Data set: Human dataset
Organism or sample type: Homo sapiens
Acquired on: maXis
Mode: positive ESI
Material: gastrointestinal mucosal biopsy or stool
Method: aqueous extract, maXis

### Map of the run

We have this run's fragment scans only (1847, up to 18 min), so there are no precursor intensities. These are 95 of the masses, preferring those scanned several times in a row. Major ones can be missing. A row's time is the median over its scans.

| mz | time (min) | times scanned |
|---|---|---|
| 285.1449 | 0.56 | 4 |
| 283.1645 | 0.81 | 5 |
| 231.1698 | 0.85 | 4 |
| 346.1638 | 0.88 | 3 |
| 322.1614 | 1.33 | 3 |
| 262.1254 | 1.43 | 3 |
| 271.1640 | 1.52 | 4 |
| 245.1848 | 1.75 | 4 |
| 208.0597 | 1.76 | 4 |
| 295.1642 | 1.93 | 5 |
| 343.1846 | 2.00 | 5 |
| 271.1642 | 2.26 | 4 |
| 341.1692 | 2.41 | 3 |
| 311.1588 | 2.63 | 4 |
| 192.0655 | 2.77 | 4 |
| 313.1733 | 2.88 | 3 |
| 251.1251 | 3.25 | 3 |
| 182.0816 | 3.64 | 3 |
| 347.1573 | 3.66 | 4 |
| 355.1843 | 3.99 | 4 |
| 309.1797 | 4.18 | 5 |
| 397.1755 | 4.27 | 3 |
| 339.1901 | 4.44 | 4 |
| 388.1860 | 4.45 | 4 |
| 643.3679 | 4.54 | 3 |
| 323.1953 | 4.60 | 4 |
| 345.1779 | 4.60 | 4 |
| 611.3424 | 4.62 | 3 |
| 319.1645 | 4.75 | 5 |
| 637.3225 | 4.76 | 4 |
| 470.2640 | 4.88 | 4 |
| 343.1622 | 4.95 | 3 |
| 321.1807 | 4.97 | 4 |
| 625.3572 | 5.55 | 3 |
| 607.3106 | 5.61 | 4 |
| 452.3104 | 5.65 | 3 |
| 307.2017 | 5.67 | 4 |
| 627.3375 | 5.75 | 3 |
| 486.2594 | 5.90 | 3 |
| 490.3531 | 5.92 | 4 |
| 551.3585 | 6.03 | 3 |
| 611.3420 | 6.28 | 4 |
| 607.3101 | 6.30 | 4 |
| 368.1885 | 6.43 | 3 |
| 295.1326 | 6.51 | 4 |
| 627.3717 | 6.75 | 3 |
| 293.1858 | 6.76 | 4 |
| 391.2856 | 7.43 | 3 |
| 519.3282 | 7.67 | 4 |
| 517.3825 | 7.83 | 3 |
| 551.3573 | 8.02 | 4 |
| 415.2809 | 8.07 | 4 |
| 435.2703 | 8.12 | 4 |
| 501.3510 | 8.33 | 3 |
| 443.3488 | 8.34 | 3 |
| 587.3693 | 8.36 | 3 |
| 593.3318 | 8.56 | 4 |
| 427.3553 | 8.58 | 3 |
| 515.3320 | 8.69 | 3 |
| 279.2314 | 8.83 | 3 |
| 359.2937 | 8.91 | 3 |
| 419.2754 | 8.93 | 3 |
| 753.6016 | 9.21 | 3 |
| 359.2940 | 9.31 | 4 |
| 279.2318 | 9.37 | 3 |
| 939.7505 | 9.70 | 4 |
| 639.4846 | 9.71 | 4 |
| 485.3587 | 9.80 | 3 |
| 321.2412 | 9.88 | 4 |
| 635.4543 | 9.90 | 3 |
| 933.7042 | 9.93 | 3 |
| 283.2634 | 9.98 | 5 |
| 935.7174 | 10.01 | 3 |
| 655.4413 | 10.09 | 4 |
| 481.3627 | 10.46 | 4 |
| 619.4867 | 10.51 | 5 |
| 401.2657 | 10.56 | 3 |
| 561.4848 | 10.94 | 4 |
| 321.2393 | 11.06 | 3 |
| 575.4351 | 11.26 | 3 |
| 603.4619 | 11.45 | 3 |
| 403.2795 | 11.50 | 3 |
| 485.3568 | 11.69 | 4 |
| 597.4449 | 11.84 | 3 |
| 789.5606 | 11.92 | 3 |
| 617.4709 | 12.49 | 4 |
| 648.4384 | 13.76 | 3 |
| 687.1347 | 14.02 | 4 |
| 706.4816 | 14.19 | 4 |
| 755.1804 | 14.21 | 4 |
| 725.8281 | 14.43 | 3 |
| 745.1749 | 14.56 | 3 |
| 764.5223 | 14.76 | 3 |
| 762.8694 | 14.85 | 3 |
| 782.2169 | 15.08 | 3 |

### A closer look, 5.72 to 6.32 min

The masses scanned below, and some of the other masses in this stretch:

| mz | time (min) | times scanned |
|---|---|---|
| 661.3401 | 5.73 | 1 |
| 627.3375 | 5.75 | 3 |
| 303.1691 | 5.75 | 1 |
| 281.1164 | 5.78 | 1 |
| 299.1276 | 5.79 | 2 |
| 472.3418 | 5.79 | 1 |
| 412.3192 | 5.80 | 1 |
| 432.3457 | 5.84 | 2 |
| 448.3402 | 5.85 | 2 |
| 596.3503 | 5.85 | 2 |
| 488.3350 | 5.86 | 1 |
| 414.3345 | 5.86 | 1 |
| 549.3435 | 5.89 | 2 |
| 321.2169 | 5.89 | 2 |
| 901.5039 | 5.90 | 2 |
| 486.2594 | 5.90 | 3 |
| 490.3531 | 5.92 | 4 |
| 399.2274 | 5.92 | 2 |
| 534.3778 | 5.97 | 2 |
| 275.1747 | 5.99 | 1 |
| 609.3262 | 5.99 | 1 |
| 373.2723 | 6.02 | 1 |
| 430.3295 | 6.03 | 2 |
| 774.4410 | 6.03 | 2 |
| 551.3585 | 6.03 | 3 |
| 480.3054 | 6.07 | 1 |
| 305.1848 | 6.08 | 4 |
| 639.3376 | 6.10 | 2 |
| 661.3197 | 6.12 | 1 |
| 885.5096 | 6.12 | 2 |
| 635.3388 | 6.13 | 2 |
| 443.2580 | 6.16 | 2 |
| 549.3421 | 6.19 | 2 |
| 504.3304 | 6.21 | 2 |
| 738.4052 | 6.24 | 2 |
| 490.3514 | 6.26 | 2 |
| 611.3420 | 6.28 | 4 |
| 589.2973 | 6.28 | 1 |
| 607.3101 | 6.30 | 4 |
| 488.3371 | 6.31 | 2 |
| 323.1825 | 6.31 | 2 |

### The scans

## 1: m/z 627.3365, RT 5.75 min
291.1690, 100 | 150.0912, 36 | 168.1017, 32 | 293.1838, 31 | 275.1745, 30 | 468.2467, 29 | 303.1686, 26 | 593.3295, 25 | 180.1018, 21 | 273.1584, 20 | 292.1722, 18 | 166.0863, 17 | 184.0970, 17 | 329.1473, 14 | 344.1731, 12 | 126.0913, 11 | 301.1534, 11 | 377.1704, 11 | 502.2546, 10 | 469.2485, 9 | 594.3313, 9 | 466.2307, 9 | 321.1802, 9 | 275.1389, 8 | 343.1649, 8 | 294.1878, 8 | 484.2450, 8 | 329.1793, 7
Ion C33H47N4O8+, likely [M+H]+ of C33H46N4O8; structure open.
Fragment ions:
m/z 126.0913 C7H12NO+
m/z 150.0912 C9H12NO+
m/z 166.0863 C9H12NO2+
m/z 168.1017 C9H14NO2+
m/z 180.1018 C10H14NO2+
m/z 184.0970 C9H14NO3+
m/z 273.1584 C16H21N2O2+
m/z 275.1389 C15H19N2O3+
m/z 275.1745 C16H23N2O2+
m/z 291.1690 C16H23N2O3+
m/z 301.1534 C17H21N2O3+
m/z 321.1802 C17H25N2O4+
m/z 343.1649 C19H23N2O4+
m/z 377.1704 C19H25N2O6+
m/z 502.2546 C26H36N3O7+

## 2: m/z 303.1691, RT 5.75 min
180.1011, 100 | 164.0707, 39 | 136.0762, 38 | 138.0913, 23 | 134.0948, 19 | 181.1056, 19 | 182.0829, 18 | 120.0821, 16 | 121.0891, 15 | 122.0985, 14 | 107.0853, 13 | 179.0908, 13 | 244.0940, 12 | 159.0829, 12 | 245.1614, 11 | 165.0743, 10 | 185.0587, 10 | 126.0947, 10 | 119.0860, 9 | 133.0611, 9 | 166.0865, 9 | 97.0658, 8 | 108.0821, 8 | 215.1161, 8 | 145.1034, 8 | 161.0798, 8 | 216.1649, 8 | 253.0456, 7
Ion C17H23N2O3+, likely [M+H]+ of C17H22N2O3; structure open. This scan alone may not settle the call.
Fragment ions:
m/z 97.0658 C6H9O+
m/z 107.0853 C8H11+
m/z 108.0821 C7H10N+
m/z 119.0860 C9H11+
m/z 121.0891 C8H11N+•
m/z 133.0611 C4H9N2O3+
m/z 136.0762 C8H10NO+
m/z 138.0913 C8H12NO+
m/z 164.0707 C9H10NO2+
m/z 166.0865 C9H12NO2+
m/z 180.1011 C10H14NO2+
m/z 182.0829 C12H10N2+•
m/z 185.0587 C12H9O2+

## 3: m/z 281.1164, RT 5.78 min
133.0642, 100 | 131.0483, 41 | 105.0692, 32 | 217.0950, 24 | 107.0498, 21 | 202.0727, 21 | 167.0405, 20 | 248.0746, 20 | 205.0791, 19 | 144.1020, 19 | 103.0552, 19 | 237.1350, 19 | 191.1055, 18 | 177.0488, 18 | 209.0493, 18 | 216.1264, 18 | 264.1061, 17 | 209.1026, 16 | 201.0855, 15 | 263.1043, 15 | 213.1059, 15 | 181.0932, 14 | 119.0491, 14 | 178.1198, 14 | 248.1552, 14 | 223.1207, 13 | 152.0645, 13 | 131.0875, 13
Ion C18H17O3+, likely [M+H]+ of C18H16O3; structure open. Some main peaks are unassigned, so the spectrum may be mixed.

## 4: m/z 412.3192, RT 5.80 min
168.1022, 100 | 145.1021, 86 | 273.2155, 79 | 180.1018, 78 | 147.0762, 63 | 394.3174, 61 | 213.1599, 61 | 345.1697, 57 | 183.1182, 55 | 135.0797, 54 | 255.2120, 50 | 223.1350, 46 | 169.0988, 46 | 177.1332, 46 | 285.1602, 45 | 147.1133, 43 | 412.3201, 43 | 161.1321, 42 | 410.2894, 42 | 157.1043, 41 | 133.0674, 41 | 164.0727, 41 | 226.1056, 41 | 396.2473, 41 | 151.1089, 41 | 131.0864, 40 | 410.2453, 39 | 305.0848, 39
Tentative composition C27H42NO2+. Some main peaks are unassigned, so the spectrum may be mixed.

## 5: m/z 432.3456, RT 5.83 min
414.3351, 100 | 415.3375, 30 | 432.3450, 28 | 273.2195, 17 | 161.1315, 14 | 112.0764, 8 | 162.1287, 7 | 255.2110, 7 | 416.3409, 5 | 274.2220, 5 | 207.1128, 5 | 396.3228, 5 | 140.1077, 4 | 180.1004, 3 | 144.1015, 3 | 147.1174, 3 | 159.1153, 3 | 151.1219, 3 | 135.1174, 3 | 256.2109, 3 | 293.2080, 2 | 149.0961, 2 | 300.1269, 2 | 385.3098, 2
Tentatively CC1CNC2C(C)C3C(CC4C5CCC6CC(O)CCC6(C)C5CCC43C)OC2(O)C1 or a related isomer (C27H45NO3, [M+H]+). Likely class: Steroids and steroid derivatives.
Fragment ions:
m/z 112.0764 C6H10NO+
m/z 161.1315 C12H17+
m/z 162.1287 C11H16N+
m/z 255.2110 C19H27+
m/z 273.2195 C19H29O+
m/z 414.3351 C27H44NO2+ (H2O lost)
m/z 432.3450 C27H46NO3+ (precursor)
Chance of each structure for C27H45NO3 [M+H]+:
32% CC1CNC2C(C)C3C(CC4C5CCC6CC(O)CCC6(C)C5CCC43C)OC2(O)C1
6% CC1CNC2(CC1O)OC1CC3C4CCC5CC(O)CCC5(C)C4CCC3(C)C1C2C
3% Peimine, CC1CCC2N(C1)CC1C3CC4C(CC(O)C5CC(O)CCC54C)C3CCC1C2(C)O
59% other

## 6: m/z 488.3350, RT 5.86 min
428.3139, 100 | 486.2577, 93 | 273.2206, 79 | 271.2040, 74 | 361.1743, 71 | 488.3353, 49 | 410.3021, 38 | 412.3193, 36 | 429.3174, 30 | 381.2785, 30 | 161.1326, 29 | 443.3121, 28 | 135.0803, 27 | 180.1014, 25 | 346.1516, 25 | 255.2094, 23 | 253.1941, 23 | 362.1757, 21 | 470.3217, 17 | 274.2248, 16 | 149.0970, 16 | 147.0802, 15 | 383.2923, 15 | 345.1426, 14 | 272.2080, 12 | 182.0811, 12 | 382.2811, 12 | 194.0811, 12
Ion C29H46NO5+, likely [M+H]+ of C29H45NO5; structure open. Likely class: Steroids and steroid derivatives.
Fragment ions:
m/z 135.0803 C9H11O+
m/z 147.0802 C10H11O+
m/z 149.0970 C10H13O+
m/z 161.1326 C12H17+
m/z 180.1014 C10H14NO2+
m/z 182.0811 C9H12NO3+
m/z 194.0811 C10H12NO3+
m/z 253.1941 C19H25+
m/z 255.2094 C19H27+
m/z 271.2040 C19H27O+
m/z 273.2206 C19H29O+
m/z 381.2785 C26H37O2+
m/z 383.2923 C26H39O2+
m/z 410.3021 C24H42O5+•
m/z 412.3193 C27H42NO2+ (C2H4O3 lost)
m/z 428.3139 C27H42NO3+ (C2H4O2 lost)
m/z 488.3353 C29H46NO5+ (precursor)
Chance of each structure for C29H45NO5 [M+H]+:
14% CC(=O)OC1CCC2(C)C(CCC3C2CCC2(C)C3CC3OC4(OCC(C)CC4=NO)C(C)C32)C1
4% CC(=O)OC1CCC2(C)C(CCC3C2CCC2(C)C3CC3OC4(CC(C)CO4)C(=NO)C(C)C32)C1
82% other

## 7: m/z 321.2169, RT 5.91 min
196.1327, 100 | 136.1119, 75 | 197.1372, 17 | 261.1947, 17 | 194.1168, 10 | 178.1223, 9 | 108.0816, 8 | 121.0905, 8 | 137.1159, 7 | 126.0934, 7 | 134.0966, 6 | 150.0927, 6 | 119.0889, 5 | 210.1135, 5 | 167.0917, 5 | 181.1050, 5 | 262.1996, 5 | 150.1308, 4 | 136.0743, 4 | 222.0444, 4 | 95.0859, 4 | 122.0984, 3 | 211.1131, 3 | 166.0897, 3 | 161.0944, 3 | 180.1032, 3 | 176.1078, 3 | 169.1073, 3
Tentative composition C18H29N2O3+.
Fragment ions:
m/z 108.0816 C7H10N+
m/z 134.0966 C9H12N+
m/z 136.1119 C9H14N+
m/z 150.0927 C9H12NO+
m/z 178.1223 C11H16NO+
m/z 194.1168 C11H16NO2+
m/z 196.1327 C11H18NO2+
m/z 210.1135 C11H16NO3+
m/z 261.1947 C16H25N2O+ (C2H4O2 lost)

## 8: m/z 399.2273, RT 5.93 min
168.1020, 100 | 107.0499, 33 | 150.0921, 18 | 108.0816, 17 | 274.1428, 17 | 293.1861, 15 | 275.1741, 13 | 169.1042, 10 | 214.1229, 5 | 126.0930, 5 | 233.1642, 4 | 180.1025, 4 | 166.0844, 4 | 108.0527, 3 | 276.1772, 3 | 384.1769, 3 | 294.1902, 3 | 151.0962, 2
Ion C23H31N2O4+, likely [M+H]+ of C23H30N2O4; structure open.
Fragment ions:
m/z 107.0499 C7H7O+
m/z 108.0816 C7H10N+
m/z 150.0921 C9H12NO+
m/z 168.1020 C9H14NO2+
m/z 180.1025 C10H14NO2+
m/z 214.1229 C14H16NO+
m/z 233.1642 C14H21N2O+
m/z 274.1428 C16H20NO3+
m/z 275.1741 C16H23N2O2+
m/z 293.1861 C16H25N2O3+

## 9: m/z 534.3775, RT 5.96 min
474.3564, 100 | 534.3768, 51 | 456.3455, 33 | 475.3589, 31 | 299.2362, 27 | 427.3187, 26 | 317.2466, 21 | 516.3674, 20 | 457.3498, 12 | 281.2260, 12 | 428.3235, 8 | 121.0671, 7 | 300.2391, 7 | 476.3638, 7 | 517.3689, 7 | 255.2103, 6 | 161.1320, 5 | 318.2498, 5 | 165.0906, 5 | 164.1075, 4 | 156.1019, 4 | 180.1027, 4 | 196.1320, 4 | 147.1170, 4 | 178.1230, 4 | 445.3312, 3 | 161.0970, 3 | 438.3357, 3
Ion C31H52NO6+, likely [M+H]+ of C31H51NO6; structure open.
Fragment ions:
m/z 161.1320 C12H17+
m/z 164.1075 C10H14NO+
m/z 165.0906 C10H13O2+
m/z 255.2103 C19H27+
m/z 281.2260 C21H29+
m/z 299.2362 C21H31O+
m/z 317.2466 C21H33O2+
m/z 427.3187 C28H43O3+
m/z 456.3455 C29H46NO3+ (C2H6O3 lost)
m/z 474.3564 C29H48NO4+ (C2H4O2 lost)
m/z 516.3674 C31H50NO5+ (H2O lost)
m/z 534.3768 C31H52NO6+ (precursor)

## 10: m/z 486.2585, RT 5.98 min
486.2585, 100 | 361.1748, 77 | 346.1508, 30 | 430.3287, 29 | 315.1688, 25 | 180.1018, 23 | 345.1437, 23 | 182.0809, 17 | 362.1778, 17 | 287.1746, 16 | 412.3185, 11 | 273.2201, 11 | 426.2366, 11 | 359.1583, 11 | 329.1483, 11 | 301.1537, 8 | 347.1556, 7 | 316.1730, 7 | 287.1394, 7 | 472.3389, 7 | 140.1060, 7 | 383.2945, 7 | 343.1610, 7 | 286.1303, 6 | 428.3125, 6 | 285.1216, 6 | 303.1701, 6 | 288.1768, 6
Ion C26H36N3O6+, likely [M+H]+ of C26H35N3O6; structure open. This scan alone may not settle the call.
Fragment ions:
m/z 140.1060 C8H14NO+
m/z 180.1018 C10H14NO2+
m/z 182.0809 C9H12NO3+
m/z 285.1216 C16H17N2O3+
m/z 286.1303 C13H20NO6+
m/z 287.1394 C16H19N2O3+
m/z 287.1746 C17H23N2O2+
m/z 301.1537 C17H21N2O3+
m/z 303.1701 C17H23N2O3+
m/z 315.1688 C18H23N2O3+
m/z 329.1483 C18H21N2O4+
m/z 345.1437 C18H21N2O5+
m/z 346.1508 C18H22N2O5+•
m/z 359.1583 C19H23N2O5+
m/z 361.1748 C19H25N2O5+
m/z 426.2366 C24H32N3O4+ (C2H4O2 lost)
m/z 486.2585 C26H36N3O6+ (precursor)

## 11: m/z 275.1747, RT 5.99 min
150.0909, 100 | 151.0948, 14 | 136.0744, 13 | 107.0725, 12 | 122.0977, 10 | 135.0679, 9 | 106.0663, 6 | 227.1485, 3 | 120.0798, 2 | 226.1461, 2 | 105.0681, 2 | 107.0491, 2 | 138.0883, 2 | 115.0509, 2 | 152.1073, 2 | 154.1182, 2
Tentative formulas, best first: C16H23N2O2+ 0.60. Top candidate: [M+H]+ of C16H22N2O2. Under C16H23N2O2+: assigned ions: 150.0909 C9H12NO+, 122.0977 C8H12N+, 106.0663 C7H8N+.

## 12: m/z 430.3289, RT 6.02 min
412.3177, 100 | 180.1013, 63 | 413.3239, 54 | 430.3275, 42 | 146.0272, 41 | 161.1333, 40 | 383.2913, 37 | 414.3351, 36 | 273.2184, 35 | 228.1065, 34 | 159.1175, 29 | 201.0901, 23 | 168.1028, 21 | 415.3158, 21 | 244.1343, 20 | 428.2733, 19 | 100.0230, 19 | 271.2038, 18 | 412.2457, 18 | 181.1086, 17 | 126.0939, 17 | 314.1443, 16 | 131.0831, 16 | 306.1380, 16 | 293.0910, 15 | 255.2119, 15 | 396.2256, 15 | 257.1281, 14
Tentative composition C27H44NO3+.

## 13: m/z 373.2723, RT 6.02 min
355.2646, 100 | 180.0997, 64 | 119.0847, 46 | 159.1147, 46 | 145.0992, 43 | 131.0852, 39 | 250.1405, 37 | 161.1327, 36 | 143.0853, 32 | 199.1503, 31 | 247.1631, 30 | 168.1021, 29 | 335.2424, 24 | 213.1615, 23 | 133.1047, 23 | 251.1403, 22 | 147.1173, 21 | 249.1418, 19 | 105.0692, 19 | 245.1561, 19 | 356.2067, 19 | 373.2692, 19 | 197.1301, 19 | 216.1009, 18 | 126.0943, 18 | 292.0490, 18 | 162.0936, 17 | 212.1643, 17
The ion is C24H37O3+. Some main peaks are unassigned, so the spectrum may be mixed.

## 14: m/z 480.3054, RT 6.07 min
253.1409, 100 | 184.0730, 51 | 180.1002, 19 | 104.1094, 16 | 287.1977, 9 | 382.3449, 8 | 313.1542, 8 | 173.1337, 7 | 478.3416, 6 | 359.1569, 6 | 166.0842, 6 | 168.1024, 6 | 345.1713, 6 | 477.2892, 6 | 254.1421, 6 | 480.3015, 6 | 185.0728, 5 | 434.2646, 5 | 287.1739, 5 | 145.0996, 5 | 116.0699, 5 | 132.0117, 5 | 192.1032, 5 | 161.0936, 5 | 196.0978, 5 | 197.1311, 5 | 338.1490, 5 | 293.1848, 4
The ion is C23H47NO7P+. This scan alone may not settle the call.

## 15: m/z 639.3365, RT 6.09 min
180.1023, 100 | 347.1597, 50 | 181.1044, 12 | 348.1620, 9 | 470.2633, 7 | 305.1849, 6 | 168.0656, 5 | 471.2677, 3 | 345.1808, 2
Ion C34H47N4O8+, likely [M+H]+ of C34H46N4O8; structure open. Likely class: Tetrapyrroles and derivatives.
Fragment ions:
m/z 168.0656 C8H10NO3+
m/z 180.1023 C10H14NO2+
m/z 305.1849 C17H25N2O3+
m/z 347.1597 C18H23N2O5+
m/z 470.2633 C26H36N3O5+

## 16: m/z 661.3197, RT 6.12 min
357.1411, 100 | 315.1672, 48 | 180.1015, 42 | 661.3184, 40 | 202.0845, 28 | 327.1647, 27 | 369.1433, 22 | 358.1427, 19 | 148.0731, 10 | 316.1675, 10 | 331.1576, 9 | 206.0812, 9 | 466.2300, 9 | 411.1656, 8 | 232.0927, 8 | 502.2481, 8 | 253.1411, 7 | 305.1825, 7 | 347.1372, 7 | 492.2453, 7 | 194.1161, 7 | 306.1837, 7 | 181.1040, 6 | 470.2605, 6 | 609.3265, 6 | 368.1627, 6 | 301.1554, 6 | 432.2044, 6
Appears at about the same time as scan 15, and the two masses fit one molecule, C34H46N4O8, as [M+H]+ there and [M+Na]+ here. That would make the ion C34H46N4NaO8+.
Fragment ions:
m/z 148.0731 C7H11NNaO+
m/z 180.1015 C10H14NO2+
m/z 194.1161 C9H17NNaO2+
m/z 202.0845 C10H13NNaO2+
m/z 206.0812 C11H12NO3+
m/z 466.2300 C24H33N3NaO5+
m/z 492.2453 C26H35N3NaO5+
m/z 661.3184 C34H46N4NaO8+ (precursor)

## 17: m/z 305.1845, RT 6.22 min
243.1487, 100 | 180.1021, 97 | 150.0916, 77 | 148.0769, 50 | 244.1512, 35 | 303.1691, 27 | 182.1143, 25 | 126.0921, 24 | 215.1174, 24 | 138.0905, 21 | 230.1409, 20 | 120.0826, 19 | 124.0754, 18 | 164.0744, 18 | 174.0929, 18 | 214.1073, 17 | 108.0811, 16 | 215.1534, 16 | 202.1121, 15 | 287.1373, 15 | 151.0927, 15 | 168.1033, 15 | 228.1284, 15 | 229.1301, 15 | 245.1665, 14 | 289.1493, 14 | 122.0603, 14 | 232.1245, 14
Ion C17H25N2O3+, likely [M+H]+ of C17H24N2O3; structure open. This scan alone may not settle the call.
Fragment ions:
m/z 108.0811 C7H10N+
m/z 122.0603 C7H8NO+
m/z 124.0754 C7H10NO+
m/z 126.0921 C7H12NO+
m/z 138.0905 C8H12NO+
m/z 148.0769 C9H10NO+
m/z 150.0916 C9H12NO+
m/z 168.1033 C9H14NO2+
m/z 180.1021 C10H14NO2+
m/z 215.1174 C13H15N2O+ (C4H10O2 lost)
m/z 215.1534 C14H19N2+ (C3H6O3 lost)
m/z 230.1409 C14H18N2O+•
m/z 243.1487 C15H19N2O+ (C2H6O2 lost)
m/z 245.1665 C15H21N2O+ (C2H4O2 lost)

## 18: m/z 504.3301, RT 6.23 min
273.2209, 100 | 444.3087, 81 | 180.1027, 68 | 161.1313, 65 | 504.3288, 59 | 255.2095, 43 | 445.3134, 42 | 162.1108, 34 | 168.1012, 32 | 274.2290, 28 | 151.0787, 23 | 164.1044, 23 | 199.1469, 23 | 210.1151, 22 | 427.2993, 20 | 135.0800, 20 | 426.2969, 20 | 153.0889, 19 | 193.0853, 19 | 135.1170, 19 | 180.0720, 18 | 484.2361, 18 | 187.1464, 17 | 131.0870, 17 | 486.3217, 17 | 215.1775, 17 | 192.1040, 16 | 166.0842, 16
Tentative composition C29H46NO6+.
Fragment ions:
m/z 135.0800 C9H11O+
m/z 135.1170 C10H15+
m/z 168.1012 C9H14NO2+
m/z 180.1027 C10H14NO2+
m/z 193.0853 C11H13O3+
m/z 199.1469 C15H19+
m/z 255.2095 C19H27+
m/z 273.2209 C19H29O+
m/z 274.2290 C19H30O+•
m/z 426.2969 C24H42O6+•
m/z 444.3087 C27H42NO4+ (C2H4O2 lost)
m/z 486.3217 C29H44NO5+ (H2O lost)
m/z 504.3288 C29H46NO6+ (precursor)

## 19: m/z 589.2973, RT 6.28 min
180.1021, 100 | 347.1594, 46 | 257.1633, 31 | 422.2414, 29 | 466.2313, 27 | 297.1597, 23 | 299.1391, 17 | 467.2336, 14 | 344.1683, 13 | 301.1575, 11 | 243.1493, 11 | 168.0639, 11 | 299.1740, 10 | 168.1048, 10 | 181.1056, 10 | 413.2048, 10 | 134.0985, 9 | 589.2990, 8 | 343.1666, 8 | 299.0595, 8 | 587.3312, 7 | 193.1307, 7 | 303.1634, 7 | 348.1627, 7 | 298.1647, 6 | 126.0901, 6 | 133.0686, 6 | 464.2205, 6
Ion C33H41N4O6+, likely [M+H]+ of C33H40N4O6; structure open. Likely class: Tetrapyrroles and derivatives.
Fragment ions:
m/z 180.1021 C10H14NO2+
m/z 243.1493 C15H19N2O+
m/z 257.1633 C16H21N2O+
m/z 297.1597 C18H21N2O2+
m/z 299.1391 C17H19N2O3+
m/z 299.1740 C18H23N2O2+
m/z 343.1666 C19H23N2O4+
m/z 344.1683 C14H24N4O6+•
m/z 347.1594 C18H23N2O5+
m/z 413.2048 C23H29N2O5+
m/z 466.2313 C26H32N3O5+
m/z 467.2336 C30H31N2O3+
m/z 589.2990 C33H41N4O6+ (precursor)
Chance of each structure for C33H40N4O6 [M+H]+:
30% C=CC1=C(C)C(CC2=NC(=Cc3[nH]c(CC4NC(=O)C(C)=C4CC)c(C)c3CCC(=O)O)C(CCC(=O)O)=C2C)NC1=O
3% C=CC1=C(C)C(=O)NC1Cc1[nH]c(Cc2[nH]c3c(c2C)C(=O)CC3=C2NC(C(=O)O)C(C)C2CCC(=O)O)c(CC)c1C
67% other

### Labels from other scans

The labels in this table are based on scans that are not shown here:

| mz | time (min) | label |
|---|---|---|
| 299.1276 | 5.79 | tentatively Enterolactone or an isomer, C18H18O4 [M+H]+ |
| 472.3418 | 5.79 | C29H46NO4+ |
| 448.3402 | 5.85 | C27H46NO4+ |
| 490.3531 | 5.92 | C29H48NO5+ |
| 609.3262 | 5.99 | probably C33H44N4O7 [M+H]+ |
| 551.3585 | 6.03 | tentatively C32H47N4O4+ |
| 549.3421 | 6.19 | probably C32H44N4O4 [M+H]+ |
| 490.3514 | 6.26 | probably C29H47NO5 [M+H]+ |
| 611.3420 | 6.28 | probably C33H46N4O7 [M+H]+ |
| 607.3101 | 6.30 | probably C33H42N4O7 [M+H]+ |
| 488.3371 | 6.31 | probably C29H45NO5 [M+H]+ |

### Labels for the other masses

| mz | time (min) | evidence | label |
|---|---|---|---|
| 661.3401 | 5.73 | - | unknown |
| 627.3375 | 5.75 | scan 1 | probably C33H46N4O8 [M+H]+ |
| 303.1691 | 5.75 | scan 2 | probably C17H22N2O3 [M+H]+ |
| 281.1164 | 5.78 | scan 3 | probably C18H16O3 [M+H]+ (the spectrum may be mixed) |
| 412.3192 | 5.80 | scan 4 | tentatively C27H42NO2+ (the spectrum may be mixed) |
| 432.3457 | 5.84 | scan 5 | tentatively CC1CNC2C(C)C3C(CC4C5CCC6CC(O)CCC6(C)C5CCC43C)OC2(O)C1 or an isomer, C27H45NO3 [M+H]+ |
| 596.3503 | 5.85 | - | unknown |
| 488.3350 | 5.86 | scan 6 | probably C29H45NO5 [M+H]+ |
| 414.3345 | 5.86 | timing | probably [M+H-H2O]+ of the molecule that gives 432.3457 (C27H45NO3) |
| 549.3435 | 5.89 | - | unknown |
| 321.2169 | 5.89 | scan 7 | tentatively C18H29N2O3+ |
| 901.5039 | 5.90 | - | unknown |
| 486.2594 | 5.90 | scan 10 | probably C26H35N3O6 [M+H]+ |
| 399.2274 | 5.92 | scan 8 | probably C23H30N2O4 [M+H]+ |
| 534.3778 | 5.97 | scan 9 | probably C31H51NO6 [M+H]+ |
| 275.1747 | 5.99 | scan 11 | unknown |
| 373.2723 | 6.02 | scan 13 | probably C24H37O3+ (the spectrum may be mixed) |
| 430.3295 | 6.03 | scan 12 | tentatively C27H44NO3+ |
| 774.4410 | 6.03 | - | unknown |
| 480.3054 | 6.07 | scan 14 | probably C23H47NO7P+ |
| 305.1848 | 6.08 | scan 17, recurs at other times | probably C17H24N2O3 [M+H]+ (perhaps background, or a peak's tail) |
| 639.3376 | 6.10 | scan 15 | probably C34H46N4O8 [M+H]+ |
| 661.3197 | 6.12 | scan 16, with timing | probably [M+Na]+ of the molecule that gives 639.3376 (C34H46N4O8) |
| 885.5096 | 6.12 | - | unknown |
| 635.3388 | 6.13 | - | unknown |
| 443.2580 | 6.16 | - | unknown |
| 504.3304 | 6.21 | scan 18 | tentatively C29H46NO6+ |
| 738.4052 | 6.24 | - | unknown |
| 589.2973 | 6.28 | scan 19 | probably C33H40N4O6 [M+H]+ |
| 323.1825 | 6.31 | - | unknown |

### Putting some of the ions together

- At 5.84 min, 2 masses probably come from one molecule, tentatively CC1CNC2C(C)C3C(CC4C5CCC6CC(O)CCC6(C)C5CCC43C)OC2(O)C1 or an isomer (C27H45NO3): 432.3457 [M+H]+ and 414.3345 [M+H-H2O]+.
- At 6.10 min, 2 masses probably come from one molecule, C34H46N4O8: 639.3376 [M+H]+ and 661.3197 [M+Na]+.